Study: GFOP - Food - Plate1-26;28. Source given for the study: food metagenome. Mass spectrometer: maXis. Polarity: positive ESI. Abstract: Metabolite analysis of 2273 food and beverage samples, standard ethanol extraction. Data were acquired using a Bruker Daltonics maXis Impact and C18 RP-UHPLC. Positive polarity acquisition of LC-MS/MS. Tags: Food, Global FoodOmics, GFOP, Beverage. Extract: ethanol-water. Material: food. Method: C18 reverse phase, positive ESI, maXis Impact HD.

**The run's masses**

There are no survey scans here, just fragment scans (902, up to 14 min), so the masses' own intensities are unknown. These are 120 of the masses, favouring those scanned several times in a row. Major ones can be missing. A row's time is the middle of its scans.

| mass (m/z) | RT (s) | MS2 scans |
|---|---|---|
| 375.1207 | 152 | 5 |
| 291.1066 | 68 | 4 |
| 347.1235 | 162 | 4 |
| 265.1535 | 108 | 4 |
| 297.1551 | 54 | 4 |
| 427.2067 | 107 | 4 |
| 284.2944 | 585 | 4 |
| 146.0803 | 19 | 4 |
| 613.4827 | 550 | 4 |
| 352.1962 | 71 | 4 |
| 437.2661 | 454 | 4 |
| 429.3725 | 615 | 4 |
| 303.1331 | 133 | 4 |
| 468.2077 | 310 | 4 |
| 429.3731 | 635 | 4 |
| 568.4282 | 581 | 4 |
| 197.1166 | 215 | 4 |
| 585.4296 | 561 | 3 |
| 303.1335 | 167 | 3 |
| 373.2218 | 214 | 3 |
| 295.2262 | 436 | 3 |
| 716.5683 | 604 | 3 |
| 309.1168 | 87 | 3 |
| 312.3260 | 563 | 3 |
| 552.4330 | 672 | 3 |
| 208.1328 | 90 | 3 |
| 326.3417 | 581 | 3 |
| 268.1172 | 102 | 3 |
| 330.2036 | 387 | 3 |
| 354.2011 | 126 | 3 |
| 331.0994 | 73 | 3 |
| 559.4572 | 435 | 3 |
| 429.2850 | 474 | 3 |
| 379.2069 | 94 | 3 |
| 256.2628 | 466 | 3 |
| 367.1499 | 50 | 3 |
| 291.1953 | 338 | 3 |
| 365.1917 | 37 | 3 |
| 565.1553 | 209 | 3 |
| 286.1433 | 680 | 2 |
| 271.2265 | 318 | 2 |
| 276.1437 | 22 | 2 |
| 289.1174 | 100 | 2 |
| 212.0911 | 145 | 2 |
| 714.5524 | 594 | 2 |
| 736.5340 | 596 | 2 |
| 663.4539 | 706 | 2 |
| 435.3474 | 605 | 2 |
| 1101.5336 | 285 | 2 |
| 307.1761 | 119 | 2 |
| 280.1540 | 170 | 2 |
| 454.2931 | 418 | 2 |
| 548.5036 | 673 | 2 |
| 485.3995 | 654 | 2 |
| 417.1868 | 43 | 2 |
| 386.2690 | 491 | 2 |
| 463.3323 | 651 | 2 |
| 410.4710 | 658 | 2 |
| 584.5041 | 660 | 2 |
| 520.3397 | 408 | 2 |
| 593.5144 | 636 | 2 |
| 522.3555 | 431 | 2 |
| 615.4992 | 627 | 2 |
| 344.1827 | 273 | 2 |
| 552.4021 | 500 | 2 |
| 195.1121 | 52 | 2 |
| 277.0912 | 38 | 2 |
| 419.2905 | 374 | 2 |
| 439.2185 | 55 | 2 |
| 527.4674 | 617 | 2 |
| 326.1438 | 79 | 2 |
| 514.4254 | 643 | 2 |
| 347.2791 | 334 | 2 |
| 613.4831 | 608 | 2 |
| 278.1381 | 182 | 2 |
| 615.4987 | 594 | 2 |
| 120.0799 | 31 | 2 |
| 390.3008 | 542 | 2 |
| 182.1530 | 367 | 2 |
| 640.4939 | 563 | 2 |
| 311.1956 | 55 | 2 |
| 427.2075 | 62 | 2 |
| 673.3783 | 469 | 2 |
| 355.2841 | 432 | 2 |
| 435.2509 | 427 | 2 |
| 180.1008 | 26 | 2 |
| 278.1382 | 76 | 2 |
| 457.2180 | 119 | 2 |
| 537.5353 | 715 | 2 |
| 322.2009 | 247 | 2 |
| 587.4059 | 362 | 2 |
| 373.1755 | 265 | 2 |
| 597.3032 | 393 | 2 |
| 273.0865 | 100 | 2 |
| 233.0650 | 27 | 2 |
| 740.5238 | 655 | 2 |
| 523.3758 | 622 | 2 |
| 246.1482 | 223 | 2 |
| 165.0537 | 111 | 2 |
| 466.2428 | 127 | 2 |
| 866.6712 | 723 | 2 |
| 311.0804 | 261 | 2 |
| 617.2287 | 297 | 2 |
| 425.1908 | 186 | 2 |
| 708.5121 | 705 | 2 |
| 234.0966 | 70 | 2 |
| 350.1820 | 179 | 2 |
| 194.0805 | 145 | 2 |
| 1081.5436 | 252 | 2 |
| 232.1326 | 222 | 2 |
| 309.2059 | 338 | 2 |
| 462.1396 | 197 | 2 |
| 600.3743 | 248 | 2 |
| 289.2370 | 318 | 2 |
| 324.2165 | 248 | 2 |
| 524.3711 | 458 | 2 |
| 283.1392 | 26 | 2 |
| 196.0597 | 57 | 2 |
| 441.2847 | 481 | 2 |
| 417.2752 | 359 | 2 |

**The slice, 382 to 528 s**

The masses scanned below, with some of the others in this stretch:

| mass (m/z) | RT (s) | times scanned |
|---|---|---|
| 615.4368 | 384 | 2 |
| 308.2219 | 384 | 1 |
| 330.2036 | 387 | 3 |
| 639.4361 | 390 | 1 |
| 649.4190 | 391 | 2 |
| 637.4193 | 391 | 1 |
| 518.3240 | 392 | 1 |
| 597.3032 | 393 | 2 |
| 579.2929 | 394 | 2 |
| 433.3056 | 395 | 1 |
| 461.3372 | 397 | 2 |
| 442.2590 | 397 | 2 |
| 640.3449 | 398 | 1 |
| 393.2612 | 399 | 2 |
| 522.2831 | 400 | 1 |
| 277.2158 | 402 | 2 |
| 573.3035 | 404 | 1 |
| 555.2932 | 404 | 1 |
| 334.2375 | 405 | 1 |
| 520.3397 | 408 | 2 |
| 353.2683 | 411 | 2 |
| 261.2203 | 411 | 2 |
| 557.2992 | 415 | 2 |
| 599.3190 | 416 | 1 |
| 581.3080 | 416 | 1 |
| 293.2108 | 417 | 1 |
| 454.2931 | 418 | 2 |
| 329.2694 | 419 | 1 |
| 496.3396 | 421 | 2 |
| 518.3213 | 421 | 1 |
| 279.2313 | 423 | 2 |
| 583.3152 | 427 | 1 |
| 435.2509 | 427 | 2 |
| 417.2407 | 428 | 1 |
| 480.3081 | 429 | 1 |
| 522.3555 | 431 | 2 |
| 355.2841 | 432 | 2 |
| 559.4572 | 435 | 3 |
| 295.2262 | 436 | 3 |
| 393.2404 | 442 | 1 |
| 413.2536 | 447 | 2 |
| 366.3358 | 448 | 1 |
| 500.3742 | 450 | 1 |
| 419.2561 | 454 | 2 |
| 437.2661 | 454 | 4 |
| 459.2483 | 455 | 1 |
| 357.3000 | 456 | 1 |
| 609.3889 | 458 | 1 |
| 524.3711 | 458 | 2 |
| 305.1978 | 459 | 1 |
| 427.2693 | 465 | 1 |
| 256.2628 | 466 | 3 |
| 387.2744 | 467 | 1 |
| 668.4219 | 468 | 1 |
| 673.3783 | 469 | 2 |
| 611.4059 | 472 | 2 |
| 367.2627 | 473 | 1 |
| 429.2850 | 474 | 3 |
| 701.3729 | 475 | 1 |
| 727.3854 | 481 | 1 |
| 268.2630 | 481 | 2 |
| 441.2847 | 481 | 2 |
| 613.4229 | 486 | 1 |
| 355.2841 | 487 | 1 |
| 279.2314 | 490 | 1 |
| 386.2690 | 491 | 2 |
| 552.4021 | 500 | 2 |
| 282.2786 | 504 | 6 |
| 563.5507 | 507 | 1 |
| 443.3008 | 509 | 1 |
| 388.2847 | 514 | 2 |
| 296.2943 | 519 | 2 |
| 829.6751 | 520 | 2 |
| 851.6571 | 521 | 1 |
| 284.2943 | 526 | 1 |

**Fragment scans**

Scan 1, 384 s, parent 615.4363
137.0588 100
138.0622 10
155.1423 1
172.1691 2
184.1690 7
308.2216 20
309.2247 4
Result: The ion is C36H59N2O6+. (p = 1.00). Likely class: Phenols.
Annotated peaks:
137.0588 C8H9O2+
184.1690 C11H22NO+
308.2216 C18H30NO3+

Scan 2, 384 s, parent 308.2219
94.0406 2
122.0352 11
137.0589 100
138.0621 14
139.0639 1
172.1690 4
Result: Putatively Dihydrocapsaicin (C18H29NO3, [M+H]+): COc1cc(CNC(=O)CCCCCCC(C)C)ccc1O. Belongs to Phenols.
Annotated peaks:
122.0352 C7H6O2+•
137.0589 C8H9O2+ from *Cc1ccc(O)c(OC)c1
172.1690 C10H22NO+ from *NC(=O)CCCCCCC(C)C

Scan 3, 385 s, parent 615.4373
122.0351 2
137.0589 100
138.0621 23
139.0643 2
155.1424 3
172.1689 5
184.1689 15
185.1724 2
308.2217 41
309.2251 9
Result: Appears at about the same time as scan 2, and the two masses fit one molecule, C18H29NO3, as [M+H]+ there and [2M+H]+ here. The ion is then C36H59N2O6+.
Annotated peaks:
137.0589 C8H9O2+
172.1689 C10H22NO+
184.1689 C11H22NO+
308.2217 C18H30NO3+

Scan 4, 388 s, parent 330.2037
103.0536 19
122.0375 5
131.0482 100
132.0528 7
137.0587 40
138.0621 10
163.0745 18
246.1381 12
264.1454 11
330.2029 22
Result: Appears at about the same time as scan 2, and the two masses fit one molecule, C18H29NO3, as [M+H]+ there and [M+Na]+ here. [M+Na]+ of C18H29NO3; best candidate, uncertain: Dihydrocapsaicin, COc1cc(CNC(=O)CCCCCCC(C)C)ccc1O. A better scan would help confirm this. (p = 0.55).
Annotated peaks:
103.0536 C8H7+
131.0482 C9H7O+
137.0587 C8H9O2+
163.0745 C10H11O2+
330.2029 precursor
Ranked candidates for C18H29NO3 [M+Na]+:
55% Dihydrocapsaicin, COc1cc(CNC(=O)CCCCCCC(C)C)ccc1O
10% n-vanillyldecanamide, CCCCCCCCCC(=O)NCc1ccc(O)c(OC)c1
3% N-[(4-hydroxy-3-methoxyphenyl)methyl]-7-methylnonanamide, CCC(C)CCCCCC(=O)NCc1ccc(O)c(OC)c1
32% something else

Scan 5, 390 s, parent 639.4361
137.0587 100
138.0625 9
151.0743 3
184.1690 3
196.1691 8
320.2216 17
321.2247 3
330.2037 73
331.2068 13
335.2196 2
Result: The ion is C38H59N2O6+. (p = 0.98). Likely class: Phenols.
Annotated peaks:
137.0587 C8H9O2+
196.1691 C12H22NO+
320.2216 C19H30NO3+
330.2037 C20H28NO3+
Ranked candidates for C19H29NO3 [2M+H]+:
28% N-[(4-hydroxy-3-methoxyphenyl)methyl]undec-10-enamide, C=CCCCCCCCCC(=O)NCc1ccc(O)c(OC)c1
15% Homocapsaicin, COc1cc(CNC(=O)CCCCCC=CC(C)C)ccc1O
8% N-[(4-hydroxy-3-methoxyphenyl)methyl]-8-methyldec-6-enamide, CCC(C)C=CCCCCC(=O)NCc1ccc(O)c(OC)c1
49% something else

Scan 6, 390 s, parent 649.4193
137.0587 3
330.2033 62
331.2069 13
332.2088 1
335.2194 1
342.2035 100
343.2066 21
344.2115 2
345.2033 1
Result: C37H58N2NaO6+; most likely C37H58N2O6 as [M+Na]+. No structure assigned. This ion alone may not settle the call. (p = 0.78)

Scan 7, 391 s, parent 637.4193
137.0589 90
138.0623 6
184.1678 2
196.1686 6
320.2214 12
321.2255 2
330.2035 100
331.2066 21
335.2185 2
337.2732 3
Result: Ion formula probably C36H58N2NaO6+. A better scan would help confirm this. (p = 0.67).
Annotated peaks:
137.0589 C8H9O2+
196.1686 C12H22NO+
320.2214 C19H30NO3+

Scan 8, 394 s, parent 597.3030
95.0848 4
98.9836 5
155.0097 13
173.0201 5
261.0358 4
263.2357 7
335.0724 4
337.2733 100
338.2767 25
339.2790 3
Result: A weak lead: LPI 18:2, C27H49O12P, [M+H]+. (p = 0.67).
Annotated peaks:
98.9836 H4O4P+
155.0097 C3H8O5P+
173.0201 C3H10O6P+
261.0358 C6H14O9P+
263.2357 C18H31O+
335.0724 C9H20O11P+
337.2733 C21H37O3+

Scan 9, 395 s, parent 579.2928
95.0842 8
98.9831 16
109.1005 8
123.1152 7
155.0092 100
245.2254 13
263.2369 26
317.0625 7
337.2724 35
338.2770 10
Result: Comes out with scan 8, and the two masses fit one molecule, C27H49O12P, as [M+H]+ there and [M+H-H2O]+ here. The ion is then C27H48O11P+.
Annotated peaks:
95.0842 C7H11+
98.9831 H4O4P+
109.1005 C8H13+
155.0092 C3H8O5P+
245.2254 C18H29+
317.0625 C9H18O10P+
337.2724 C21H37O3+

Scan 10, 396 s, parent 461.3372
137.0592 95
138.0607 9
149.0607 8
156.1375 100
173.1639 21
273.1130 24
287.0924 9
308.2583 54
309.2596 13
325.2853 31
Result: Ion formula probably C27H45N2O4+. (p = 0.74).
Annotated peaks:
137.0592 C8H9O2+
156.1375 C9H18NO+
173.1639 C9H21N2O+

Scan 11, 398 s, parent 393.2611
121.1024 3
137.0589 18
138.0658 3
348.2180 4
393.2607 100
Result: Ion formula probably C23H37O5+. (p = 0.60).
Annotated peaks:
137.0589 C8H9O2+
393.2607 precursor

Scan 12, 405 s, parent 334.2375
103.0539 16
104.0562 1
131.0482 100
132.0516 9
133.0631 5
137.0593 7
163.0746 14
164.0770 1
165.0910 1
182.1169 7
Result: The ion is C20H32NO3+. (p = 1.00).
Annotated peaks:
103.0539 C8H7+
131.0482 C9H7O+
133.0631 C9H9O+
137.0593 C8H9O2+
163.0746 C10H11O2+
182.1169 C10H16NO2+
Ranked candidates for C20H28O3 [M+NH4]+:
10% O-geranylconiferyl alcohol, COc1cc(C=CCO)ccc1OCC=C(C)CCC=C(C)C
4% COc1cc(C=CCOCC=C(C)CCC=C(C)C)ccc1O
86% something else

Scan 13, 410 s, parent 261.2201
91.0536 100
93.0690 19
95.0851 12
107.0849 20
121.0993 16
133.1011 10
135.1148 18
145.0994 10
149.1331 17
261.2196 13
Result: Ion formula probably C18H29O+. Possibly formed in the source. (p = 0.71).
Annotated peaks:
91.0536 C7H7+
93.0690 C7H9+
95.0851 C7H11+
107.0849 C8H11+
133.1011 C10H13+
261.2196 precursor

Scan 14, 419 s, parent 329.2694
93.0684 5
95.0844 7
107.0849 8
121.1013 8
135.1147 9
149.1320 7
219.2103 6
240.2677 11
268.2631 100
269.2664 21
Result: Small ions: 107.0849 C8H11+, 95.0844 C7H11+.

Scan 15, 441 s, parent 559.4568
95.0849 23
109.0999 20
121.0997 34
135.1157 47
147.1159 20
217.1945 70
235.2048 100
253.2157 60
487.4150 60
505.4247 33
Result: C32H63O7+; most likely C32H62O7 as [M+H]+. No structure assigned. (p = 0.95).
Annotated peaks:
95.0849 C7H11+
109.0999 C8H13+
121.0997 C9H13+
135.1157 C10H15+
147.1159 C11H15+
217.1945 C16H25+
235.2048 C16H27O+
253.2157 C16H29O2+
Ranked candidates for C32H62O7 [M+H]+:
17% O=C(O)CCCCCCCCC(O)CCCCCCOC(=O)CCCCCCCCC(O)CCCCCCO
6% O=C(O)CCCCCCCCC(CCCCCCO)OC(=O)CCCCCCCCC(O)CCCCCCO
77% something else

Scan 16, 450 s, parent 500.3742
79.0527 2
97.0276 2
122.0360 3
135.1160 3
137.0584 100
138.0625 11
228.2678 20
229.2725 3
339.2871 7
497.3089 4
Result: Candidate ion formulas, none certain: C31H50NO4+, score 0.46.

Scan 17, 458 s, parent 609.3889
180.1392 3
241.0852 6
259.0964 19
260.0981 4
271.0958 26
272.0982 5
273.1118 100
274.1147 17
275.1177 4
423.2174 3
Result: [M+H]+ of C36H52N2O6; best candidate, uncertain: COc1cc(CNC(=O)CCCCC=CC(C)C)cc(-c2cc(CNC(=O)CCCCC=CC(C)C)cc(OC)c2O)c1O. (p = 0.54).
Annotated peaks:
241.0852 C15H13O3+
271.0958 C16H15O4+
273.1118 C16H17O4+
Ranked candidates for C36H52N2O6 [M+H]+:
54% COc1cc(CNC(=O)CCCCC=CC(C)C)cc(-c2cc(CNC(=O)CCCCC=CC(C)C)cc(OC)c2O)c1O
6% COc1c(O)ccc(CNC(=O)CCCCC=CC(C)C)c1-c1c(CNC(=O)CCCCC=CC(C)C)ccc(O)c1OC
6% COc1cc(CNC(=O)CCCCC=CC(C)C)cc(-c2c(CNC(=O)CCCCC=CC(C)C)ccc(O)c2OC)c1O
5% COc1cc(CNC(=O)CCCCC=CC(C)C)ccc1Oc1cc(CNC(=O)CCCCC=CC(C)C)cc(OC)c1O
29% something else

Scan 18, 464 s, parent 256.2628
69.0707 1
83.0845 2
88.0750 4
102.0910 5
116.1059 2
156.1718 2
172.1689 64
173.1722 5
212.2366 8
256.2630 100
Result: [M+H]+ of C16H33NO; best candidate, uncertain: N-hexyldecanamide, CCCCCCCCCC(=O)NCCCCCC. (p = 0.69). Likely class: Fatty Acyls.
Annotated peaks:
88.0750 C4H10NO+
102.0910 C5H12NO+
172.1689 C10H22NO+ (C6H12 lost)
212.2366 C14H30N+ (C2H4O lost)
256.2630 precursor
Ranked candidates for C16H33NO [M+H]+:
69% N-hexyldecanamide, CCCCCCCCCC(=O)NCCCCCC
31% something else

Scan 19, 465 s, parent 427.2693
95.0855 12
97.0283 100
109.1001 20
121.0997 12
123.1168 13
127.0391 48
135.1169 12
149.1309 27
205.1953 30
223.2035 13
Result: Small ions: 123.1168 C9H15+, 109.1001 C8H13+, 97.0283 C5H5O2+, 95.0855 C7H11+.

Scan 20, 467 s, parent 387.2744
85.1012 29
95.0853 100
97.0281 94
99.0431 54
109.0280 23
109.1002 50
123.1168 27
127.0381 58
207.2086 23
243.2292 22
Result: The ion is C21H39O6+. (p = 0.93).
Annotated peaks:
85.1012 C6H13+
95.0853 C7H11+
97.0281 C5H5O2+
99.0431 C5H7O2+
109.0280 C6H5O2+
109.1002 C8H13+
123.1168 C9H15+
127.0381 C6H7O3+

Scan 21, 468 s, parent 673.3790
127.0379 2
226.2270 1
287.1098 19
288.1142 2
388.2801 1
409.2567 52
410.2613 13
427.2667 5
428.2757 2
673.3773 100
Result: C32H58NaO13+; most likely C32H58O13 as [M+Na]+. No structure assigned. (p = 0.75).
Annotated peaks:
409.2567 C23H37O6+
427.2667 C23H39O7+
673.3773 precursor

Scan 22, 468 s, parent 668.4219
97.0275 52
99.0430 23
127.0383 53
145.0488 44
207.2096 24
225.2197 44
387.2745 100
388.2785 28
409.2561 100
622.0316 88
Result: Comes out with scan 21, and the two masses fit one molecule, C32H58O13, as [M+Na]+ there and [M+NH4]+ here. That would make the ion C32H62NO13+.

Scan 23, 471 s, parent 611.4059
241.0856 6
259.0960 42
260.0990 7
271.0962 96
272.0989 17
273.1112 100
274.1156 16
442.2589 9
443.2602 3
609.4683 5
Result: Likely 6'',7''-dihydro-5',5'''-dicapsaicin, COc1cc(CNC(=O)CCCCC=CC(C)C)cc(-c2cc(CNC(=O)CCCCCCC(C)C)cc(OC)c2O)c1O (C36H54N2O6, [M+H]+). (p = 0.72). Likely class: Benzene and substituted derivatives.
Annotated peaks:
241.0856 C15H13O3+
259.0960 C15H15O4+
271.0962 C16H15O4+
273.1112 C16H17O4+
Ranked candidates for C36H54N2O6 [M+H]+:
72% 6'',7''-dihydro-5',5'''-dicapsaicin, COc1cc(CNC(=O)CCCCC=CC(C)C)cc(-c2cc(CNC(=O)CCCCCCC(C)C)cc(OC)c2O)c1O
28% something else

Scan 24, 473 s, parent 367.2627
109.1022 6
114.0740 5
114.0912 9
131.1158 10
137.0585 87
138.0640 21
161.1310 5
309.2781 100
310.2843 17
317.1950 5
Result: Small ions: 161.1310 C12H17+, 114.0912 C6H12NO+.

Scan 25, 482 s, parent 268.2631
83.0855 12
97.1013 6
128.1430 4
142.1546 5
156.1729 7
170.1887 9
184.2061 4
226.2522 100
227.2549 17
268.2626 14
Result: The ion is C17H34NO+. (p = 0.98).
Annotated peaks:
83.0855 C6H11+
97.1013 C7H13+
128.1430 C8H18N+
156.1729 C10H22N+
170.1887 C11H24N+ (C6H10O lost)
226.2522 C15H32N+ (C2H2O lost)
268.2626 precursor
Ranked candidates for C17H33NO [M+H]+:
10% CCCCC=CCCCCCCCCCNC(C)=O (in silico)
90% something else

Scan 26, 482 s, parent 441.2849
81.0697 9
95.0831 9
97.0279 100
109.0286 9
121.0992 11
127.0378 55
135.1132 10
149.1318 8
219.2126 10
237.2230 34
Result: Small ions: 149.1318 C11H17+, 97.0279 C5H5O2+, 81.0697 C6H9+.

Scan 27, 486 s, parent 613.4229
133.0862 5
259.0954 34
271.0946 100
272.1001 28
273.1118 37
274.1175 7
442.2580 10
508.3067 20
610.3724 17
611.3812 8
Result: C36H57N2O6+; most likely C36H56N2O6 as [M+H]+. No structure assigned. (p = 0.91). Likely class: Benzene and substituted derivatives.
Annotated peaks:
259.0954 C15H15O4+
271.0946 C16H15O4+
273.1118 C16H17O4+
442.2580 C26H36NO5+
Ranked candidates for C36H56N2O6 [M+H]+:
20% COc1cc(CNC(=O)CCCCCCC(C)C)cc(-c2cc(CNC(=O)CCCCCCC(C)C)cc(OC)c2O)c1O (in silico)
80% something else

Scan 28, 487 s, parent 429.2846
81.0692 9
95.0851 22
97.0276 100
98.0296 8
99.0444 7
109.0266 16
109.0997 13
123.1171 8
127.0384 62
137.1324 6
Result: Small ions: 137.1324 C10H17+, 127.0384 C6H7O3+, 97.0276 C5H5O2+, 95.0851 C7H11+, 81.0692 C6H9+.

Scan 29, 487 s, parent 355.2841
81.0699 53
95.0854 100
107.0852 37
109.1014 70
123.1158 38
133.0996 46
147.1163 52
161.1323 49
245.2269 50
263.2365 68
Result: C21H39O4+; most likely C21H38O4 as [M+H]+. No structure assigned. (p = 0.95).
Annotated peaks:
81.0699 C6H9+
95.0854 C7H11+
107.0852 C8H11+
109.1014 C8H13+
123.1158 C9H15+
133.0996 C10H13+
147.1163 C11H15+
161.1323 C12H17+
263.2365 C18H31O+ (C3H8O3 lost)

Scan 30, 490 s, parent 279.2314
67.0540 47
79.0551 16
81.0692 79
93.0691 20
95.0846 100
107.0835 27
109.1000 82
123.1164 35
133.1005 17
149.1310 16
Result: Probably FA 18:3, C18H30O2, as [M+H]+. (p = 0.81).
Annotated peaks:
67.0540 C5H7+
81.0692 C6H9+
93.0691 C7H9+
95.0846 C7H11+
109.1000 C8H13+
123.1164 C9H15+
133.1005 C10H13+
149.1310 C11H17+

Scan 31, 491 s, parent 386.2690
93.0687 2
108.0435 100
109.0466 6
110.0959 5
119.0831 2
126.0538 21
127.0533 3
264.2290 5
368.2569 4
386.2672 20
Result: The ion is C24H36NO3+. (p = 0.99).
Annotated peaks:
108.0435 C6H6NO+
110.0959 C7H12N+
126.0538 C6H8NO2+
386.2672 precursor
Ranked candidates for C24H35NO3 [M+H]+:
8% CC12CCC(O)CC1CCC1C2CCC2(C)C(O)(c3cccnc3)CCC12O
6% [hydroxy(pyridin-3-yl)methyl] octadeca-9,12,15-trienoate, CCC=CCC=CCC=CCCCCCCCC(=O)OC(O)c1cccnc1
86% something else

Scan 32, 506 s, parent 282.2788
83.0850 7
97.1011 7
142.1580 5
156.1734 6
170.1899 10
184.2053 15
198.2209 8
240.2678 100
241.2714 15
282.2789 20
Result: The ion is C18H36NO+. (p = 1.00).
Annotated peaks:
83.0850 C6H11+
97.1011 C7H13+
142.1580 C9H20N+
156.1734 C10H22N+
170.1899 C11H24N+
184.2053 C12H26N+ (C6H10O lost)
198.2209 C13H28N+ (C5H8O lost)
240.2678 C16H34N+ (C2H2O lost)
282.2789 precursor

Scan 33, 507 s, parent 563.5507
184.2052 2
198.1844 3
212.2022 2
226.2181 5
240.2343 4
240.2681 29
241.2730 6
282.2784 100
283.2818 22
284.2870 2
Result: The ion is C36H71N2O2+. (p = 0.98).
Annotated peaks:
240.2681 C16H34N+
282.2784 C18H36NO+

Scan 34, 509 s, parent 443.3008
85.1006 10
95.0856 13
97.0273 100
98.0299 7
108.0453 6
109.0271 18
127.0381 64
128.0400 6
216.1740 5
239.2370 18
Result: Small ions: 127.0381 C6H7O3+, 95.0856 C7H11+, 85.1006 C6H13+. Candidate ion formulas, none certain: C25H39N4O3+, score 0.11.

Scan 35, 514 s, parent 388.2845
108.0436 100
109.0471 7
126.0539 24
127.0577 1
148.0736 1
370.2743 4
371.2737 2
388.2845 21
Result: Ion formula probably C24H38NO3+. (p = 0.83).
Annotated peaks:
108.0436 C6H6NO+
126.0539 C6H8NO2+
388.2845 precursor

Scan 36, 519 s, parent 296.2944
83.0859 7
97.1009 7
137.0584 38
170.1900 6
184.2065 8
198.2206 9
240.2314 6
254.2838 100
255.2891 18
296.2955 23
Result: C19H38NO+; most likely C19H37NO as [M+H]+. No structure assigned. (p = 0.71).
Annotated peaks:
83.0859 C6H11+
97.1009 C7H13+
170.1900 C11H24N+
198.2206 C13H28N+ (C6H10O lost)
240.2314 C15H30NO+ (C4H8 lost)
254.2838 C17H36N+ (C2H2O lost)
296.2955 precursor
Ranked candidates for C19H37NO [M+H]+:
19% CCCCCCCCC=CCCCCCCCNC(C)=O (in silico)
81% something else

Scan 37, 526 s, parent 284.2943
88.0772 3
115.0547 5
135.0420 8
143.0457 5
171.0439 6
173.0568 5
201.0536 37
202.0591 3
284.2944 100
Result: The ion is C18H38NO+. A better scan would help confirm this.

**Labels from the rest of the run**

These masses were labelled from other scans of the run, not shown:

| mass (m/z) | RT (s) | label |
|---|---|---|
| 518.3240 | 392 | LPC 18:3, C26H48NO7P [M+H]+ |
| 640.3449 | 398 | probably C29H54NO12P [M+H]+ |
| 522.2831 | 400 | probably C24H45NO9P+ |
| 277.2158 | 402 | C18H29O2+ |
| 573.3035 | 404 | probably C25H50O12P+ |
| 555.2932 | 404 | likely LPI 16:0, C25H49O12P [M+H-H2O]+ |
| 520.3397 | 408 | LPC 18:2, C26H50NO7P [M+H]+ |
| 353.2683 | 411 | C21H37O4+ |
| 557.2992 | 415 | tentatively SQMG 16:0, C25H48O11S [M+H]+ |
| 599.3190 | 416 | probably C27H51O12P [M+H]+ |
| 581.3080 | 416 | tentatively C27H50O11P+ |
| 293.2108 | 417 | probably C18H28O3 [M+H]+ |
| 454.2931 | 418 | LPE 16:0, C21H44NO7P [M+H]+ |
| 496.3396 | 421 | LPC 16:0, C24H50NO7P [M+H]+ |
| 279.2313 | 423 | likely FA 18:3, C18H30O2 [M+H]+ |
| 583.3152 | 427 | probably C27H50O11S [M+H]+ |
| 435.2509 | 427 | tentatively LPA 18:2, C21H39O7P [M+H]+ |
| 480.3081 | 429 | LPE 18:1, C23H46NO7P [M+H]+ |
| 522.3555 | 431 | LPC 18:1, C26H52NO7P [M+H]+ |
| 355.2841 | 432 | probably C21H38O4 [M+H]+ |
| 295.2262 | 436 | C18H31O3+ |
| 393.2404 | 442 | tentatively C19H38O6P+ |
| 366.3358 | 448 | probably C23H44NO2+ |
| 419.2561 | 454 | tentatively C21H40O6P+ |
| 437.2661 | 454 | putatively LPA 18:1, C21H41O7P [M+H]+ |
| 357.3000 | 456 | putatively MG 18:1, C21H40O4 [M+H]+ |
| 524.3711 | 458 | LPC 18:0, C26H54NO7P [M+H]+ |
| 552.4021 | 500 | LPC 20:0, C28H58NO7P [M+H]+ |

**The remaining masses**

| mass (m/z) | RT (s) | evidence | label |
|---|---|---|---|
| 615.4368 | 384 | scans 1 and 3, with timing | probably [2M+H]+ of the molecule that gives 308.2219 (putatively Dihydrocapsaicin) |
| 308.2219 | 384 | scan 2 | putatively Dihydrocapsaicin, C18H29NO3 [M+H]+ |
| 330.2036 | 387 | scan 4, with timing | probably [M+Na]+ of the molecule that gives 308.2219 (putatively Dihydrocapsaicin) |
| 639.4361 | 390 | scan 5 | C38H59N2O6+ |
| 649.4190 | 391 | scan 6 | probably C37H58N2O6 [M+Na]+ |
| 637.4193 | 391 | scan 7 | tentatively C36H58N2NaO6+ |
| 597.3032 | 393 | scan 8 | tentatively LPI 18:2, C27H49O12P [M+H]+ |
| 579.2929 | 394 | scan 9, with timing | probably [M+H-H2O]+ of the molecule that gives 597.3032 (tentatively LPI 18:2) |
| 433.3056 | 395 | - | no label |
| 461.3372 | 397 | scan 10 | tentatively C27H45N2O4+ |
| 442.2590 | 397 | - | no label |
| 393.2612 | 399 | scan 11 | tentatively C23H37O5+ |
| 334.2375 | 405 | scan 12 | C20H32NO3+ |
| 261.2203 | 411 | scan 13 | tentatively C18H29O+ |
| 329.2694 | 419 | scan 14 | no label |
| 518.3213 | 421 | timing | probably [M+Na]+ of the molecule that gives 496.3396 (LPC 16:0) |
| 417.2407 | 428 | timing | probably [M+H-H2O]+ of the molecule that gives 435.2509 (tentatively LPA 18:2) |
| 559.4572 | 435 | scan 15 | probably C32H62O7 [M+H]+ |
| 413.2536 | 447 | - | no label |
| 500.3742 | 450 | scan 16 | no label |
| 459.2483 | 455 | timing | probably [M+Na]+ of the molecule that gives 437.2661 (putatively LPA 18:1) |
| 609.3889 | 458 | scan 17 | tentatively COc1cc(CNC(=O)CCCCC=CC(C)C)cc(-c2cc(CNC(=O)CCCCC=CC(C)C)cc(OC)c2O)c1O, C36H52N2O6 [M+H]+ |
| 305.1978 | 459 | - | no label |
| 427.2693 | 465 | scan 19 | no label |
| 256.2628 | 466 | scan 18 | tentatively N-hexyldecanamide, C16H33NO [M+H]+ |
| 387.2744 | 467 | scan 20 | C21H39O6+ |
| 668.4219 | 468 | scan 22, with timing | probably [M+NH4]+ of the molecule that gives 673.3783 (C32H58O13) |
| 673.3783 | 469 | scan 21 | probably C32H58O13 [M+Na]+ |
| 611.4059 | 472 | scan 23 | likely 6'',7''-dihydro-5',5'''-dicapsaicin, C36H54N2O6 [M+H]+ |
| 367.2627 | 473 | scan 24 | no label |
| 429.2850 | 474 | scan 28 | no label |
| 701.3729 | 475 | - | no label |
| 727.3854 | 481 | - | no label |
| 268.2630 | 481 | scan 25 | C17H34NO+ |
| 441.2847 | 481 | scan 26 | no label |
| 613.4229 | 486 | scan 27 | probably C36H56N2O6 [M+H]+ |
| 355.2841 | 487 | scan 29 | probably C21H38O4 [M+H]+ |
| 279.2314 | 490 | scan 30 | likely FA 18:3, C18H30O2 [M+H]+ |
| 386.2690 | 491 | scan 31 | C24H36NO3+ |
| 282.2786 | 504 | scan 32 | C18H36NO+ |
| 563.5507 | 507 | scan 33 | C36H71N2O2+ |
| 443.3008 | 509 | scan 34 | no label |
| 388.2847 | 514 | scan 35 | tentatively C24H38NO3+ |
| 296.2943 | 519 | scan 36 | probably C19H37NO [M+H]+ |
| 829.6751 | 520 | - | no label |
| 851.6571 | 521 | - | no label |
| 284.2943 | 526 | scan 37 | probably C18H38NO+ |

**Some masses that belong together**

- At 384 s, 3 masses probably come from one molecule, putatively Dihydrocapsaicin (C18H29NO3): 308.2219 [M+H]+, 330.2036 [M+Na]+ and 615.4368 [2M+H]+.
- At 393 s, 2 masses probably come from one molecule, tentatively LPI 18:2 (C27H49O12P): 597.3032 [M+H]+ and 579.2929 [M+H-H2O]+.
- At 421 s, 2 masses probably come from one molecule, LPC 16:0 (C24H50NO7P): 496.3396 [M+H]+ and 518.3213 [M+Na]+.
- At 427 s, 2 masses probably come from one molecule, tentatively LPA 18:2 (C21H39O7P): 435.2509 [M+H]+ and 417.2407 [M+H-H2O]+.
- At 454 s, 2 masses probably come from one molecule, putatively LPA 18:1 (C21H41O7P): 437.2661 [M+H]+ and 459.2483 [M+Na]+.
- At 469 s, 2 masses probably come from one molecule, C32H58O13: 673.3783 [M+Na]+ and 668.4219 [M+NH4]+.